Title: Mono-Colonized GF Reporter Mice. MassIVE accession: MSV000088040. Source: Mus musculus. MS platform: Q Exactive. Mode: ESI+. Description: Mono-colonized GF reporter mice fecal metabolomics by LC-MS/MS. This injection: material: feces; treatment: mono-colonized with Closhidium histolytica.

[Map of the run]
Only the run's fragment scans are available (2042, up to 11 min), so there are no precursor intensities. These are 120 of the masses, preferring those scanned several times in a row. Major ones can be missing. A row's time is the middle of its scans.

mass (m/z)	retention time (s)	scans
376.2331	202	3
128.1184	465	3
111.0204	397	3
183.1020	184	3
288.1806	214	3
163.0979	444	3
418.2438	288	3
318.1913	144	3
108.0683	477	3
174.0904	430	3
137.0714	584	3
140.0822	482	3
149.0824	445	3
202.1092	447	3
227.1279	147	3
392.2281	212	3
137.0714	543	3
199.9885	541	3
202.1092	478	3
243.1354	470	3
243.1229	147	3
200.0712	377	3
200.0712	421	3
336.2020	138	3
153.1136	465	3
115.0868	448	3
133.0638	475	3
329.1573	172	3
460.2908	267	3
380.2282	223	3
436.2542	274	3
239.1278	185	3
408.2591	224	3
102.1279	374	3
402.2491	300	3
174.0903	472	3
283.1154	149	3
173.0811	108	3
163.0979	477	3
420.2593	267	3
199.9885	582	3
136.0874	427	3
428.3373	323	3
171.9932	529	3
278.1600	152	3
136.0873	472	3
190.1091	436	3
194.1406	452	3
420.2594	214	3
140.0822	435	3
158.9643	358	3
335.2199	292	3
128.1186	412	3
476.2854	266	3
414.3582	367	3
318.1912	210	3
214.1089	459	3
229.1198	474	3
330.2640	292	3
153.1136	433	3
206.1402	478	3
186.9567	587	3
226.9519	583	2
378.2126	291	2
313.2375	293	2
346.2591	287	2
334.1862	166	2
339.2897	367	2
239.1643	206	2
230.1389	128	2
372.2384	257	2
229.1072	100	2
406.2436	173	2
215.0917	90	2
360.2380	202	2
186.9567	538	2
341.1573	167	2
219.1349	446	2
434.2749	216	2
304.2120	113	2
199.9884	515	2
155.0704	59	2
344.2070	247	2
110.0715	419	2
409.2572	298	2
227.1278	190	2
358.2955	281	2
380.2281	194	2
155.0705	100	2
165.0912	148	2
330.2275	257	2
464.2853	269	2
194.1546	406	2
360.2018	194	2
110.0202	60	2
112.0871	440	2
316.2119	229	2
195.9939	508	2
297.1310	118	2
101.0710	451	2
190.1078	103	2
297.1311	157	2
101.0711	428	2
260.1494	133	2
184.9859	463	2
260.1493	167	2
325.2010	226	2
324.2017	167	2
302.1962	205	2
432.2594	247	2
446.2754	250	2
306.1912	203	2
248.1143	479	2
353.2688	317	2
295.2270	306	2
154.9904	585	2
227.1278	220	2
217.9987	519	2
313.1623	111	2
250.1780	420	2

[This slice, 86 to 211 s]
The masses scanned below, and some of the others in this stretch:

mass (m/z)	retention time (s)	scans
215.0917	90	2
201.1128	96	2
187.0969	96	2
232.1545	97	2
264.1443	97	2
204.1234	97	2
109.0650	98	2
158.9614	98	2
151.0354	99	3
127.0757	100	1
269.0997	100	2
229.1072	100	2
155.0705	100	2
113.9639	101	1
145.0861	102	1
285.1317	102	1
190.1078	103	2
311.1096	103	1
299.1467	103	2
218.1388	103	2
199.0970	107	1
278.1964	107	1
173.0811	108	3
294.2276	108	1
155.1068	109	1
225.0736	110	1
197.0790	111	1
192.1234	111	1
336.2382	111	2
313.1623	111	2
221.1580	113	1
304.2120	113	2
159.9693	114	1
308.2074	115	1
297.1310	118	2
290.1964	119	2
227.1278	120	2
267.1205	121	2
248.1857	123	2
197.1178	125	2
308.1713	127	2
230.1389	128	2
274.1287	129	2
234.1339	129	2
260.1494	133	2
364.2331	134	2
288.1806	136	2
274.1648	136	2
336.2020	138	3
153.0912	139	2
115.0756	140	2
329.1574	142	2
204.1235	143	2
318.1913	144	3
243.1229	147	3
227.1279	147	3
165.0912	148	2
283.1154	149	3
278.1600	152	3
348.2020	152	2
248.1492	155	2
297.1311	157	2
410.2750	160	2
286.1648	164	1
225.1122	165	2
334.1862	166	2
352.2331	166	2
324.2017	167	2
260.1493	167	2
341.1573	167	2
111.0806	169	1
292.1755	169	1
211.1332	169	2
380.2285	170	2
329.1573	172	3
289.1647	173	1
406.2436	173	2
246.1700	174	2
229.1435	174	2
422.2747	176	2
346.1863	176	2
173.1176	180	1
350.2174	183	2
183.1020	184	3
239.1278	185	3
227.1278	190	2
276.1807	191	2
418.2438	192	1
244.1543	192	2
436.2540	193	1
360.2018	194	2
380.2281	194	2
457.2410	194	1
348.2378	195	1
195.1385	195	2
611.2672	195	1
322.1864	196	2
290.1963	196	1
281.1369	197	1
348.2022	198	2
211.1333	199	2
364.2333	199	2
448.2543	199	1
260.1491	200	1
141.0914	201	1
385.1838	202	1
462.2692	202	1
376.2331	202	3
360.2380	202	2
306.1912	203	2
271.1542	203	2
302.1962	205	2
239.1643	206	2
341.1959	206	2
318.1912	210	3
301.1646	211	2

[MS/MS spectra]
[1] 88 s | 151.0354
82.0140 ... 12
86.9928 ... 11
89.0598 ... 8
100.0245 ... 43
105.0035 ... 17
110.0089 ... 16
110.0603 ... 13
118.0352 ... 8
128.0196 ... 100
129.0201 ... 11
Reads as magnesium adduct ion (MgC5H7N2O2+). Estimated probability 0.79.

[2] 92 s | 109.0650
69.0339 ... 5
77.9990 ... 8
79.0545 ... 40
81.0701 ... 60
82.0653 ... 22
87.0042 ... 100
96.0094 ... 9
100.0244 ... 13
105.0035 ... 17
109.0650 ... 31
Composition C7H9O+; not identified further. This ion alone may not settle the call. Much of the strong signal is not assigned to this ion.

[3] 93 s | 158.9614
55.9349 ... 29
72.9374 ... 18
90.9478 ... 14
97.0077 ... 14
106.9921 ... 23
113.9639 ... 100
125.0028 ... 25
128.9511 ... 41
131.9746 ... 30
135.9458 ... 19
Reads as salt cluster ion. Estimated probability 0.80.

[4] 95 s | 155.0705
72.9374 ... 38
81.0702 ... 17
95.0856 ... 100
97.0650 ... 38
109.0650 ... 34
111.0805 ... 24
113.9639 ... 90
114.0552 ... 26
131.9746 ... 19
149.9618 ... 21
Likely formula C8H10O3 ([M+H]+, ion C8H11O3+).

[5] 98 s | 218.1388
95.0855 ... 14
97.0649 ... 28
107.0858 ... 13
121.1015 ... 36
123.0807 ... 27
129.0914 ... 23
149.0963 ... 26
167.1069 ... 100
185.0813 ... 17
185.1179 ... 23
Likely formula C10H16O4 ([M+NH4]+, ion C10H20NO4+).

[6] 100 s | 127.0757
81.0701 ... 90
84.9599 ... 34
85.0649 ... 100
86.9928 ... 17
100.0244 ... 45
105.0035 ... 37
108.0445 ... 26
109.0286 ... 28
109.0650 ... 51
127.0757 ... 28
Likely formula C7H10O2 ([M+H]+, ion C7H11O2+). Estimated probability 0.87.
Peaks:
127.0757 precursor
109.0650 C7H9O+
85.0649 C5H9O+
81.0701 C6H9+

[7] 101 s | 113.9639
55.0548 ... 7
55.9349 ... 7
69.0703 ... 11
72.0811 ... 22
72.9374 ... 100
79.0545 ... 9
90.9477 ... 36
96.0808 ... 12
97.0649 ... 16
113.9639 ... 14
Reads as iron adduct ion (FeC2H4NO+). Estimated probability 0.97.

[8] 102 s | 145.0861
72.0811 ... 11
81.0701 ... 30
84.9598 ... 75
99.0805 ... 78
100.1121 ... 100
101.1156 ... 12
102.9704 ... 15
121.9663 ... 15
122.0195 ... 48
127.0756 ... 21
Likely formula C7H12O3 ([M+H]+, ion C7H13O3+). Much of the strong signal is not assigned to this ion.

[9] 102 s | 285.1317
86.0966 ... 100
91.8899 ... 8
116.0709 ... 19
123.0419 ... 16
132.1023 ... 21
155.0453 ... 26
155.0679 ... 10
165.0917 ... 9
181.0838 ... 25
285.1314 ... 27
Low-mass fragments fit 132.1023 C6H14NO2+, 116.0709 C5H10NO2+, 86.0966 C5H12N+.

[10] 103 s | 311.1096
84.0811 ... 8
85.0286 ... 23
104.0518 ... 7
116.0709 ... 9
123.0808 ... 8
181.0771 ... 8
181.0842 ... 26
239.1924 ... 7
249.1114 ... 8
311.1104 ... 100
Low-mass fragments fit 116.0709 C5H10NO2+, 85.0286 C4H5O2+, 84.0811 C5H10N+.

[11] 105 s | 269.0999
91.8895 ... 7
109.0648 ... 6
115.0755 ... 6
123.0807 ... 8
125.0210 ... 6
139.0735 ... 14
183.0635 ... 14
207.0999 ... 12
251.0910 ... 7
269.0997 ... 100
Tentative composition C11H18NaO6+. This scan alone may not settle the call. Estimated probability 0.80.
Peaks:
269.0997 precursor
207.0999 C10H16NaO3+
183.0635 C7H12NaO4+
139.0735 C6H12NaO2+
125.0210 C4H6NaO3+
115.0755 C6H11O2+
109.0648 C7H9O+

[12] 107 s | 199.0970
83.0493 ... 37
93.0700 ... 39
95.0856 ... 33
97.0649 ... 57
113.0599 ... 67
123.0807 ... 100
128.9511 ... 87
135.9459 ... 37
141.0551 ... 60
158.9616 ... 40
Tentative composition C10H15O4+. Estimated probability 0.55.
Peaks:
141.0551 C7H9O3+
113.0599 C6H9O2+
97.0649 C6H9O+
95.0856 C7H11+
93.0700 C7H9+
83.0493 C5H7O+

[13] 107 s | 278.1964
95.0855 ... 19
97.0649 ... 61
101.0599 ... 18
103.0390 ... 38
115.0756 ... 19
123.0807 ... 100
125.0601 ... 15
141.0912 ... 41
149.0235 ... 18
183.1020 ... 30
Likely formula C13H24O5 ([M+NH4]+, ion C13H28NO5+). Estimated probability 0.87.
Peaks:
183.1020 C10H15O3+
141.0912 C8H13O2+
125.0601 C7H9O2+
115.0756 C6H11O2+
103.0390 C4H7O3+
101.0599 C5H9O2+
97.0649 C6H9O+
95.0855 C7H11+

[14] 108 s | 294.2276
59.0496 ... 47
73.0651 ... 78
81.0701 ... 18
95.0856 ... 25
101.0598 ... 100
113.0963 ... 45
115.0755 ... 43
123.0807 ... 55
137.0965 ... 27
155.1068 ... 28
Likely formula C14H28O5 ([M+NH4]+, ion C14H32NO5+). Estimated probability 0.87.
Peaks:
155.1068 C9H15O2+
115.0755 C6H11O2+
113.0963 C7H13O+
101.0598 C5H9O2+
95.0856 C7H11+
81.0701 C6H9+
73.0651 C4H9O+
59.0496 C3H7O+

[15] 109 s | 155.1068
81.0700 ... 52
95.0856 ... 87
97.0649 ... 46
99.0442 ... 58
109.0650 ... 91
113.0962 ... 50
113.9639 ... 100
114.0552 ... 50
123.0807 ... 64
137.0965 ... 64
Composition C9H15O2+; not identified further. Estimated probability 1.00.
Peaks:
113.0962 C7H13O+
109.0650 C7H9O+
99.0442 C5H7O2+
97.0649 C6H9O+
95.0856 C7H11+
81.0700 C6H9+
Possible structures for C9H14O2 [M+H]+ (probability):
0.19 5-pentyl-3H-furan-2-one, CCCCCC1=CCC(=O)O1
0.04 Asperterrein, CCCC1C=C(OC)C(=O)C1
0.04 5,5-dimethoxybicyclo[2.2.1]hept-2-ene, COC1(OC)CC2C=CC1C2
0.73 none of these

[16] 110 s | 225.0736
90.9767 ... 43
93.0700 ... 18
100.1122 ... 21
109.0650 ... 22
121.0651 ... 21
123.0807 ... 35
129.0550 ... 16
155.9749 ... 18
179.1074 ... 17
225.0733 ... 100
Tentative composition C9H14NaO5+.

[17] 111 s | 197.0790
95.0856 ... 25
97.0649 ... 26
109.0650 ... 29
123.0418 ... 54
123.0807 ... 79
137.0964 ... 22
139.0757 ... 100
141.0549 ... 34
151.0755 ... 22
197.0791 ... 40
Tentative composition C8H14NaO4+. This spectrum alone may not be enough to confirm it. Estimated probability 0.73.
Peaks:
197.0791 precursor
141.0549 C7H9O3+
139.0757 C8H11O2+
123.0418 C5H8NaO2+
109.0650 C7H9O+
97.0649 C6H9O+
95.0856 C7H11+

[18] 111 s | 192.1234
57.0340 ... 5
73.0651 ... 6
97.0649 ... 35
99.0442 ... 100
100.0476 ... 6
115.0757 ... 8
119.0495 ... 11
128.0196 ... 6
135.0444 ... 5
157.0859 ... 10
Likely formula C8H14O4 ([M+NH4]+, ion C8H18NO4+). Estimated probability 0.76.
Peaks:
157.0859 C8H13O3+
115.0757 C6H11O2+
99.0442 C5H7O2+
97.0649 C6H9O+
73.0651 C4H9O+
57.0340 C3H5O+

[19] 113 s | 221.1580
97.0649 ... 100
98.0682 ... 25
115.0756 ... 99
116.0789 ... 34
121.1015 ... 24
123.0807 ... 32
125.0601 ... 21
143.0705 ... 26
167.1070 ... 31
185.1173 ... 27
Likely formula C10H18O4 ([M+NH4]+, ion C10H22NO4+). The selected precursor is its M+1 isotope peak. Estimated probability 0.92.

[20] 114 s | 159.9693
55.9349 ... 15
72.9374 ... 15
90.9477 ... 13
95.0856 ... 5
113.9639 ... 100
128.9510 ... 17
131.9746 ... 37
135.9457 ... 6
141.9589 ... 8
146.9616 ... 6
Reads as inorganic or metal-containing ion. Estimated probability 0.80.

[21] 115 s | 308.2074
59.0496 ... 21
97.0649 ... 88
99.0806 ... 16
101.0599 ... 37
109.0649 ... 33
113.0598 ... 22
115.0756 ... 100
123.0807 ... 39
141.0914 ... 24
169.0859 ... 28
Likely formula C14H26O6 ([M+NH4]+, ion C14H30NO6+). Estimated probability 0.84.
Peaks:
169.0859 C9H13O3+
141.0914 C8H13O2+
115.0756 C6H11O2+
113.0598 C6H9O2+
109.0649 C7H9O+
101.0599 C5H9O2+
99.0806 C6H11O+
97.0649 C6H9O+
59.0496 C3H7O+

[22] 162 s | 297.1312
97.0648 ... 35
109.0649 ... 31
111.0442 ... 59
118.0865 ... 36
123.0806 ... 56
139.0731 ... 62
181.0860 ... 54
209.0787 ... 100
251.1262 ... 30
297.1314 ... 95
Composition C13H22NaO6+; not identified further. This ion alone may not settle the call. Estimated probability 0.92.
Peaks:
297.1314 precursor
251.1262 C12H20NaO4+
209.0787 C9H14NaO4+
181.0860 C10H13O3+
139.0731 C6H12NaO2+
111.0442 C6H7O2+
109.0649 C7H9O+
97.0648 C6H9O+

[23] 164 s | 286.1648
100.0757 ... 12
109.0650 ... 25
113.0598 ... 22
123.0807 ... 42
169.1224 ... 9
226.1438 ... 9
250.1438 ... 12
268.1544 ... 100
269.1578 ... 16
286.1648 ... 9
Likely formula C14H23NO5 ([M+H]+, ion C14H24NO5+). Estimated probability 0.88.
Peaks:
286.1648 precursor
268.1544 C14H22NO4+
250.1438 C14H20NO3+
226.1438 C12H20NO3+
169.1224 C10H17O2+
113.0598 C6H9O2+
109.0650 C7H9O+
100.0757 C5H10NO+

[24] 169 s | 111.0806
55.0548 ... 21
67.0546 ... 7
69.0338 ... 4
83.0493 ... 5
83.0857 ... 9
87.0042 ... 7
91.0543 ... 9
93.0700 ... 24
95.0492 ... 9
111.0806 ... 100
Precursor ion composition C7H11O+; no structure assigned.
Peaks:
111.0806 precursor
95.0492 C6H7O+
93.0700 C7H9+
83.0857 C6H11+
83.0493 C5H7O+
69.0338 C4H5O+
67.0546 C5H7+
55.0548 C4H7+

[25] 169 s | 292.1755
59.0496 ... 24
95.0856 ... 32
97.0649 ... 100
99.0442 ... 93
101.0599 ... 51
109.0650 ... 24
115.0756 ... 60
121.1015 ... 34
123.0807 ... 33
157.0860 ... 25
Likely formula C13H22O6 ([M+NH4]+, ion C13H26NO6+). Estimated probability 0.82.
Peaks:
157.0860 C8H13O3+
115.0756 C6H11O2+
109.0650 C7H9O+
101.0599 C5H9O2+
99.0442 C5H7O2+
97.0649 C6H9O+
95.0856 C7H11+
59.0496 C3H7O+

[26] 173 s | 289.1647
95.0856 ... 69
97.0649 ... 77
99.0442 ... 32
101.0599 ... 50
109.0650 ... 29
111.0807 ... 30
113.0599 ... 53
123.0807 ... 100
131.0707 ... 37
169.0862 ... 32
Composition C14H25O6+; not identified further. Estimated probability 0.91.
Peaks:
169.0862 C9H13O3+
131.0707 C6H11O3+
113.0599 C6H9O2+
111.0807 C7H11O+
109.0650 C7H9O+
101.0599 C5H9O2+
99.0442 C5H7O2+
97.0649 C6H9O+
95.0856 C7H11+

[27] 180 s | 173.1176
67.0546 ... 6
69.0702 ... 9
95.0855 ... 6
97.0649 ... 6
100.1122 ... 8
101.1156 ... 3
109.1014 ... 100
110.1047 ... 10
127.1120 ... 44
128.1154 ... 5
Composition C9H17O3+; not identified further. Estimated probability 1.00.
Peaks:
127.1120 C8H15O+
109.1014 C8H13+
97.0649 C6H9O+
95.0855 C7H11+
69.0702 C5H9+
67.0546 C5H7+

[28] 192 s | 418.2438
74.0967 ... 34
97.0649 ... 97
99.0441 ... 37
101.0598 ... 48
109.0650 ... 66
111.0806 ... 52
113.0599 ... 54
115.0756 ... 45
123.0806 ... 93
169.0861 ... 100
Tentative composition C20H36NO8+. Estimated probability 0.80.
Peaks:
169.0861 C9H13O3+
115.0756 C6H11O2+
113.0599 C6H9O2+
111.0806 C7H11O+
109.0650 C7H9O+
101.0598 C5H9O2+
99.0441 C5H7O2+
97.0649 C6H9O+

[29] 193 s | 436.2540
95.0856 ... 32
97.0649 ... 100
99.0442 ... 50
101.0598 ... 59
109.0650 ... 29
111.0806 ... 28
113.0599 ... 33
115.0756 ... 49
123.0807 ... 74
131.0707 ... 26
Likely formula C20H34O9 ([M+NH4]+, ion C20H38NO9+). Estimated probability 0.85.
Peaks:
131.0707 C6H11O3+
115.0756 C6H11O2+
113.0599 C6H9O2+
111.0806 C7H11O+
109.0650 C7H9O+
101.0598 C5H9O2+
99.0442 C5H7O2+
97.0649 C6H9O+
95.0856 C7H11+

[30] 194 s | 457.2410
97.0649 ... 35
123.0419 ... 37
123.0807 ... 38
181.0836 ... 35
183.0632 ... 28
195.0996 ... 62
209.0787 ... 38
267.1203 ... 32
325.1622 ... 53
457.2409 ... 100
Likely formula C21H38O9 ([M+Na]+, ion C21H38NaO9+). Estimated probability 0.82.
Peaks:
457.2409 precursor
325.1622 C15H26NaO6+
267.1203 C12H20NaO5+
209.0787 C9H14NaO4+
195.0996 C9H16NaO3+
183.0632 C7H12NaO4+
181.0836 C8H14NaO3+
123.0419 C5H8NaO2+
97.0649 C6H9O+
Possible structures for C21H38O9 [M+Na]+ (probability):
0.14 C(COCC(COCCCOCC1CO1)OCCCOCC1CO1)COCC1CO1
0.86 none of these

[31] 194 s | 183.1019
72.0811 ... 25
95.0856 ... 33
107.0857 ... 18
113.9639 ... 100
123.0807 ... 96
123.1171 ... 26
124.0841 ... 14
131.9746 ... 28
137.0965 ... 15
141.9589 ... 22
Likely formula C10H14O3 ([M+H]+, ion C10H15O3+). Estimated probability 0.79.
Peaks:
107.0857 C8H11+
95.0856 C7H11+

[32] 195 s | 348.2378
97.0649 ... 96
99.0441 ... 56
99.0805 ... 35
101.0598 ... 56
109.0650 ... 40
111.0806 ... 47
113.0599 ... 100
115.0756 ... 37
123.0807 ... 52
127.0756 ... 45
Likely formula C17H30O6 ([M+NH4]+, ion C17H34NO6+). This scan alone may not settle the call. Estimated probability 0.73.
Peaks:
127.0756 C7H11O2+
115.0756 C6H11O2+
113.0599 C6H9O2+
111.0806 C7H11O+
109.0650 C7H9O+
101.0598 C5H9O2+
99.0805 C6H11O+
99.0441 C5H7O2+
97.0649 C6H9O+

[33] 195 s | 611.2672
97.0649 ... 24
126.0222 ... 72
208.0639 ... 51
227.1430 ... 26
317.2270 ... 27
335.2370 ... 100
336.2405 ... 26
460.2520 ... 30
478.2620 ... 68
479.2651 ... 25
Likely formula C26H43NO10S2 ([M+NH4]+, ion C26H47N2O10S2+). Estimated probability 0.80.
Peaks:
460.2520 C23H40O7S+•
227.1430 C16H19O+
208.0639 C7H14NO4S+
126.0222 C2H8NO3S+
97.0649 C6H9O+

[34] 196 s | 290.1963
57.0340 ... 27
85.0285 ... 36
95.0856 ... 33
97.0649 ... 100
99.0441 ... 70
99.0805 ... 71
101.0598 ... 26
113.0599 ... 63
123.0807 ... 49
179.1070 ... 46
Likely formula C14H24O5 ([M+NH4]+, ion C14H28NO5+). Estimated probability 0.88.
Peaks:
179.1070 C11H15O2+
113.0599 C6H9O2+
101.0598 C5H9O2+
99.0805 C6H11O+
99.0441 C5H7O2+
97.0649 C6H9O+
95.0856 C7H11+
85.0285 C4H5O2+
57.0340 C3H5O+

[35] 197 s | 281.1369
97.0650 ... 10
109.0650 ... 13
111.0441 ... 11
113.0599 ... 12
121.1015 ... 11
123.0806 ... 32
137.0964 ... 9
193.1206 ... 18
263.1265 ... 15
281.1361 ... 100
Tentative composition C13H22NaO5+. This scan alone may not settle the call. Estimated probability 0.68.
Peaks:
281.1361 precursor
263.1265 C13H20NaO4+
193.1206 C10H18NaO2+
113.0599 C6H9O2+
111.0441 C6H7O2+
109.0650 C7H9O+
97.0650 C6H9O+

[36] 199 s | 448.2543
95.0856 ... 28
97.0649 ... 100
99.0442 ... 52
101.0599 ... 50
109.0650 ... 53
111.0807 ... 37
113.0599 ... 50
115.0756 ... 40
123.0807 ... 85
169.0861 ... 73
Tentative composition C21H38NO9+. This ion alone may not settle the call. Estimated probability 0.57.
Peaks:
169.0861 C9H13O3+
115.0756 C6H11O2+
113.0599 C6H9O2+
111.0807 C7H11O+
109.0650 C7H9O+
101.0599 C5H9O2+
99.0442 C5H7O2+
97.0649 C6H9O+
95.0856 C7H11+

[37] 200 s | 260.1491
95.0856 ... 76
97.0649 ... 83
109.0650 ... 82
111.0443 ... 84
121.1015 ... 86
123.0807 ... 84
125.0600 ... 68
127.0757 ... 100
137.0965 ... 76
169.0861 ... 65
Tentative composition C12H22NO5+. This scan alone may not settle the call. Estimated probability 0.78.
Peaks:
169.0861 C9H13O3+
127.0757 C7H11O2+
125.0600 C7H9O2+
111.0443 C6H7O2+
109.0650 C7H9O+
97.0649 C6H9O+
95.0856 C7H11+

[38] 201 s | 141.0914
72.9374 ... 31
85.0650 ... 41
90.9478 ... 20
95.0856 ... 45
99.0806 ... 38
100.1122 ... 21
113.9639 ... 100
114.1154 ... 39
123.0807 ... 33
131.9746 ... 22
Mass differences fit C2H2O to 99.0806, CH2O2 to 95.0856. Low-mass fragments fit 95.0856 C7H11+.

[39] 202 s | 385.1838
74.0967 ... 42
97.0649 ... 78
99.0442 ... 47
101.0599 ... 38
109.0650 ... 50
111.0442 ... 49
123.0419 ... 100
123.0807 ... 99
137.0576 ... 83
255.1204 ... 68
Likely formula C17H30O8 ([M+Na]+, ion C17H30NaO8+). This scan alone may not settle the call. Estimated probability 0.74.
Peaks:
255.1204 C11H20NaO5+
137.0576 C6H10NaO2+
123.0419 C5H8NaO2+
111.0442 C6H7O2+
109.0650 C7H9O+
101.0599 C5H9O2+
99.0442 C5H7O2+
97.0649 C6H9O+

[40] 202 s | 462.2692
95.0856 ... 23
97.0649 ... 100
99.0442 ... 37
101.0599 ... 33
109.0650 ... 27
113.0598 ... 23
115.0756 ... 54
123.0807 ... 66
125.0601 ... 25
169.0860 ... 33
Tentative composition C26H40NO4S+. May be an in-source fragment. Estimated probability 0.60.
Peaks:
169.0860 C9H13O3+
125.0601 C7H9O2+
115.0756 C6H11O2+
113.0598 C6H9O2+
109.0650 C7H9O+
101.0599 C5H9O2+
99.0442 C5H7O2+
97.0649 C6H9O+
95.0856 C7H11+

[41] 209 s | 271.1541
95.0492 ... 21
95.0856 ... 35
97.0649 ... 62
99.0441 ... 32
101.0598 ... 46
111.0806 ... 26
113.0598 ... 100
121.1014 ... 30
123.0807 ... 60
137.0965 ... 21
Tentative composition C14H23O5+. Estimated probability 0.76.
Peaks:
113.0598 C6H9O2+
111.0806 C7H11O+
101.0598 C5H9O2+
99.0441 C5H7O2+
97.0649 C6H9O+
95.0856 C7H11+
95.0492 C6H7O+

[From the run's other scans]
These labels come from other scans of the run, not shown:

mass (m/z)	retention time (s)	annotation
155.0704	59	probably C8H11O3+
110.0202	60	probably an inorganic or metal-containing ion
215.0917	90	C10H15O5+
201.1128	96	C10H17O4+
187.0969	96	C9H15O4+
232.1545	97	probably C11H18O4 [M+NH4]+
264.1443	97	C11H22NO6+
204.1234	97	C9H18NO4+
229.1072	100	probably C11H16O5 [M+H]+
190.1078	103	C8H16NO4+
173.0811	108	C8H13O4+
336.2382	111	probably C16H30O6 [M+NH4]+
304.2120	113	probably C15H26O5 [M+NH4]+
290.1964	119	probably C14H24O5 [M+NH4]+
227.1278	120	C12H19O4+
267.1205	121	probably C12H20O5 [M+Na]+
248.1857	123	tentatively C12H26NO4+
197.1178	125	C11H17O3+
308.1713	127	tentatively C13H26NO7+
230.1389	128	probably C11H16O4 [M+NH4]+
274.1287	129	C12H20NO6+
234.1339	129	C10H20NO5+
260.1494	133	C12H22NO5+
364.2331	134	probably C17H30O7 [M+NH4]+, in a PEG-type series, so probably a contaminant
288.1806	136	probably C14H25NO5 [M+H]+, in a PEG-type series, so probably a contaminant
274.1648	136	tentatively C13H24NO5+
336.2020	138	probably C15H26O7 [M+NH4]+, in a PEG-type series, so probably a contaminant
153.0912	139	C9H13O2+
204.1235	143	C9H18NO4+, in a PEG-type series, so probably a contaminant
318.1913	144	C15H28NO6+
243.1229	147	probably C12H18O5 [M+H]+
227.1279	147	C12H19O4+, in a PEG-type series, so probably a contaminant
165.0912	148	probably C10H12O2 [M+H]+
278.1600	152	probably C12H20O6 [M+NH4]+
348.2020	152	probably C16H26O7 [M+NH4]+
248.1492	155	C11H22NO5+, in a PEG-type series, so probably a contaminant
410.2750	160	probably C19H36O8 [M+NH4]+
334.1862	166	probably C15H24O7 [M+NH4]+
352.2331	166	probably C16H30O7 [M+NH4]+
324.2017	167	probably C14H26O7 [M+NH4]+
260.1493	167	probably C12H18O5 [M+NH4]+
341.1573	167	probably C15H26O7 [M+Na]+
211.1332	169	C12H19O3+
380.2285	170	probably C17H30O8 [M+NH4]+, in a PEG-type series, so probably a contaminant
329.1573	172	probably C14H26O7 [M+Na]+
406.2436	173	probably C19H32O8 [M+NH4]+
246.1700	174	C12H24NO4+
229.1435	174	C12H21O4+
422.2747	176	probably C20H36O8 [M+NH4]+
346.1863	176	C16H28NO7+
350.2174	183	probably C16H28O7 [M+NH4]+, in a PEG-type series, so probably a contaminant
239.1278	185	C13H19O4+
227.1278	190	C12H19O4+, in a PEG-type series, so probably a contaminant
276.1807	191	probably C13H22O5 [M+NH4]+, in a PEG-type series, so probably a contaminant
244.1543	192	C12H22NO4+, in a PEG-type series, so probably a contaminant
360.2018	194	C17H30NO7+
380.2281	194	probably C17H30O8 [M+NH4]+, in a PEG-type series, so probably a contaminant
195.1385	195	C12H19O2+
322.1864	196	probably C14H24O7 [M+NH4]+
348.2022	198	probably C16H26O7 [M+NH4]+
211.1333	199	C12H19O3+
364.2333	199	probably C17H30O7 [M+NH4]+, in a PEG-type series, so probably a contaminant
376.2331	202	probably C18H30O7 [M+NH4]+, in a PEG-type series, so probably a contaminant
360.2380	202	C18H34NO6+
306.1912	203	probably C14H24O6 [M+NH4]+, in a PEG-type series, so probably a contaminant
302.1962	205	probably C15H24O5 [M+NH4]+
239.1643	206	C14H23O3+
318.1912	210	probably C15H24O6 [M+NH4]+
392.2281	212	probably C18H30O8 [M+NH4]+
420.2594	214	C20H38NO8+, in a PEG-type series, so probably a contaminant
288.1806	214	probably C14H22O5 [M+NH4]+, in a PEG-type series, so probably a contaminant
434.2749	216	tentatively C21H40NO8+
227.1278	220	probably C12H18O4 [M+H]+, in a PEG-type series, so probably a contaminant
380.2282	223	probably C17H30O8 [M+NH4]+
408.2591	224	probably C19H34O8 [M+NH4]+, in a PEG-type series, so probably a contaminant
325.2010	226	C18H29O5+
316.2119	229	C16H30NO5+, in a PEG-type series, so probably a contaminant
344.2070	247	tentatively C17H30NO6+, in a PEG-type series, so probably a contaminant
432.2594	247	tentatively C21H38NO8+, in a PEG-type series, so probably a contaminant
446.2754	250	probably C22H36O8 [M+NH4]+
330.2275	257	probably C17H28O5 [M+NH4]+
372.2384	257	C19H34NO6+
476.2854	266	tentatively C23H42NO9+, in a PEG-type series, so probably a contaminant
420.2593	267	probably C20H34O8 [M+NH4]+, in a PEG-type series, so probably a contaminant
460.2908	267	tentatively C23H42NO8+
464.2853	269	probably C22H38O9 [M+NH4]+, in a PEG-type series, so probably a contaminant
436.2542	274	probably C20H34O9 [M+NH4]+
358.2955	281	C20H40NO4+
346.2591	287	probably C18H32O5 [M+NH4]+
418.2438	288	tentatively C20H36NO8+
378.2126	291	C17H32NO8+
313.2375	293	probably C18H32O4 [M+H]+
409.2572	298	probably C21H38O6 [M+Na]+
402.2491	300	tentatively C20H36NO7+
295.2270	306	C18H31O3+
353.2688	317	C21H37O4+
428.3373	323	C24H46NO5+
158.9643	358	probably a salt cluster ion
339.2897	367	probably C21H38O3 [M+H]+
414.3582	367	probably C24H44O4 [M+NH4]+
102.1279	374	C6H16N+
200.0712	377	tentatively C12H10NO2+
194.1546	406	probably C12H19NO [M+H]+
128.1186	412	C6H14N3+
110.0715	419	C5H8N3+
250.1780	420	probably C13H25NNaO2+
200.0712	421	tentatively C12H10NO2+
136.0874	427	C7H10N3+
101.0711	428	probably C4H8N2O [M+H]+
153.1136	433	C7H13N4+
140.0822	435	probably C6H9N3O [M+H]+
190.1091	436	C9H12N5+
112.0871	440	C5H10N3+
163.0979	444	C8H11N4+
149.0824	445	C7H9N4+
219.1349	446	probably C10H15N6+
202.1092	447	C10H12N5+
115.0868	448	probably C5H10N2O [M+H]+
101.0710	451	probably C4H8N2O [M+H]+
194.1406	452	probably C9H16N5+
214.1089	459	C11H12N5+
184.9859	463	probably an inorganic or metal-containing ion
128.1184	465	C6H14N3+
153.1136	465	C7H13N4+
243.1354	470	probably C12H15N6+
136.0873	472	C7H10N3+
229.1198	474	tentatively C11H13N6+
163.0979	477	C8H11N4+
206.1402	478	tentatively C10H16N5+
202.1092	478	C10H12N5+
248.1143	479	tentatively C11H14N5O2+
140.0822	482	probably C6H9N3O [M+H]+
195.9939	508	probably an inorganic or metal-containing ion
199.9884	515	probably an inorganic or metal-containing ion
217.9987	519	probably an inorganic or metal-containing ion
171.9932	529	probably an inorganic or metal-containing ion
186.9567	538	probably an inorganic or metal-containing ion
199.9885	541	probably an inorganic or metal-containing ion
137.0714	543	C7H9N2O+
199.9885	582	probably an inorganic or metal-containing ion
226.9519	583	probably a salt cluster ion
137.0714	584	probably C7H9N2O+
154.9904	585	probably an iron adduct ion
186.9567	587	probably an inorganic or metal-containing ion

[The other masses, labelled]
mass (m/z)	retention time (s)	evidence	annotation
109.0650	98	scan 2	probably C7H9O+ (the spectrum may be mixed)
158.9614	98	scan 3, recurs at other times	probably a salt cluster ion (perhaps background, or a peak's tail)
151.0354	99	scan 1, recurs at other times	probably a magnesium adduct ion (perhaps background, or a peak's tail)
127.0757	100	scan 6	probably C7H10O2 [M+H]+
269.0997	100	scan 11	tentatively C11H18NaO6+
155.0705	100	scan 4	probably C8H10O3 [M+H]+
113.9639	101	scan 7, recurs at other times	probably an iron adduct ion (perhaps background, or a peak's tail)
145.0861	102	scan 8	probably C7H12O3 [M+H]+ (the spectrum may be mixed)
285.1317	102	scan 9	no label
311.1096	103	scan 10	no label
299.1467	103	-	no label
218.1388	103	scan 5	probably C10H16O4 [M+NH4]+
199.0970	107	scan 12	tentatively C10H15O4+
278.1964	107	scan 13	probably C13H24O5 [M+NH4]+
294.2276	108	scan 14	probably C14H28O5 [M+NH4]+
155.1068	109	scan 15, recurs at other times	C9H15O2+ (perhaps background, or a peak's tail)
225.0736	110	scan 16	tentatively C9H14NaO5+
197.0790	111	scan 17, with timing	probably [M+Na]+ of the molecule that gives 192.1234 (C8H14O4)
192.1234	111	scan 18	probably C8H14O4 [M+NH4]+
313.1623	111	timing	probably [M+Na]+ of the molecule that gives 308.2074 (C14H26O6)
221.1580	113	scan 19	perhaps an isotope peak of C10H22NO4+
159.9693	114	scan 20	probably an inorganic or metal-containing ion
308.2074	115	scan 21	probably C14H26O6 [M+NH4]+
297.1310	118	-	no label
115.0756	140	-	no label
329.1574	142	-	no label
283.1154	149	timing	probably [M+Na]+ of the molecule that gives 278.1600 (C12H20O6)
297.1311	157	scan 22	probably C13H22NaO6+
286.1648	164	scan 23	probably C14H23NO5 [M+H]+
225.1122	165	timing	probably [M+H-H2O]+ of the molecule that gives 260.1493 (C12H18O5)
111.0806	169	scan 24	C7H11O+
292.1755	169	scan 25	probably C13H22O6 [M+NH4]+, in a PEG-type series, so probably a contaminant
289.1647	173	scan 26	C14H25O6+
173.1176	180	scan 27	C9H17O3+
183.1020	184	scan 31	probably C10H14O3 [M+H]+, in a PEG-type series, so probably a contaminant
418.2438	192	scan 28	tentatively C20H36NO8+
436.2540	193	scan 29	probably C20H34O9 [M+NH4]+
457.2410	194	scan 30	probably C21H38O9 [M+Na]+
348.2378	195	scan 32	probably C17H30O6 [M+NH4]+
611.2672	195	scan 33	probably C26H43NO10S2 [M+NH4]+
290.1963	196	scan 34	probably C14H24O5 [M+NH4]+
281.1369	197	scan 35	tentatively C13H22NaO5+
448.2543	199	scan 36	tentatively C21H38NO9+
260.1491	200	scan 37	tentatively C12H22NO5+
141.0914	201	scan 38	no label
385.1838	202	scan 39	probably C17H30O8 [M+Na]+
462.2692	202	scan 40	tentatively C26H40NO4S+
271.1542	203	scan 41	tentatively C14H23O5+, in a PEG-type series, so probably a contaminant
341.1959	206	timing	probably [M+H-H2O]+ of the molecule that gives 376.2331 (C18H30O7), in a PEG-type series, so probably a contaminant
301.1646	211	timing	probably [M+H]+ of the molecule that gives 318.1912 (C15H24O6)
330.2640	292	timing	probably [M+NH4]+ of the molecule that gives 313.2375 (C18H32O4)
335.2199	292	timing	probably [M+Na]+ of the molecule that gives 313.2375 (C18H32O4)
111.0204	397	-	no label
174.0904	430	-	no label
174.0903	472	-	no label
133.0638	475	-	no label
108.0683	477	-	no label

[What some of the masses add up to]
- At 111 s, 2 masses probably come from one molecule, C8H14O4: 192.1234 [M+NH4]+ and 197.0790 [M+Na]+.
- At 115 s, 2 masses probably come from one molecule, C14H26O6: 308.2074 [M+NH4]+ and 313.1623 [M+Na]+.
- At 152 s, 2 masses probably come from one molecule, C12H20O6: 278.1600 [M+NH4]+ and 283.1154 [M+Na]+.
- At 167 s, 2 masses probably come from one molecule, C12H18O5: 260.1493 [M+NH4]+ and 225.1122 [M+H-H2O]+.
- At 202 s, 2 masses probably come from one molecule, C18H30O7, in a PEG-type series, so probably a contaminant: 376.2331 [M+NH4]+ and 341.1959 [M+H-H2O]+.
- At 210 s, 2 masses probably come from one molecule, C15H24O6: 318.1912 [M+NH4]+ and 301.1646 [M+H]+.
- At 293 s, 3 masses probably come from one molecule, C18H32O4: 313.2375 [M+H]+, 335.2199 [M+Na]+ and 330.2640 [M+NH4]+.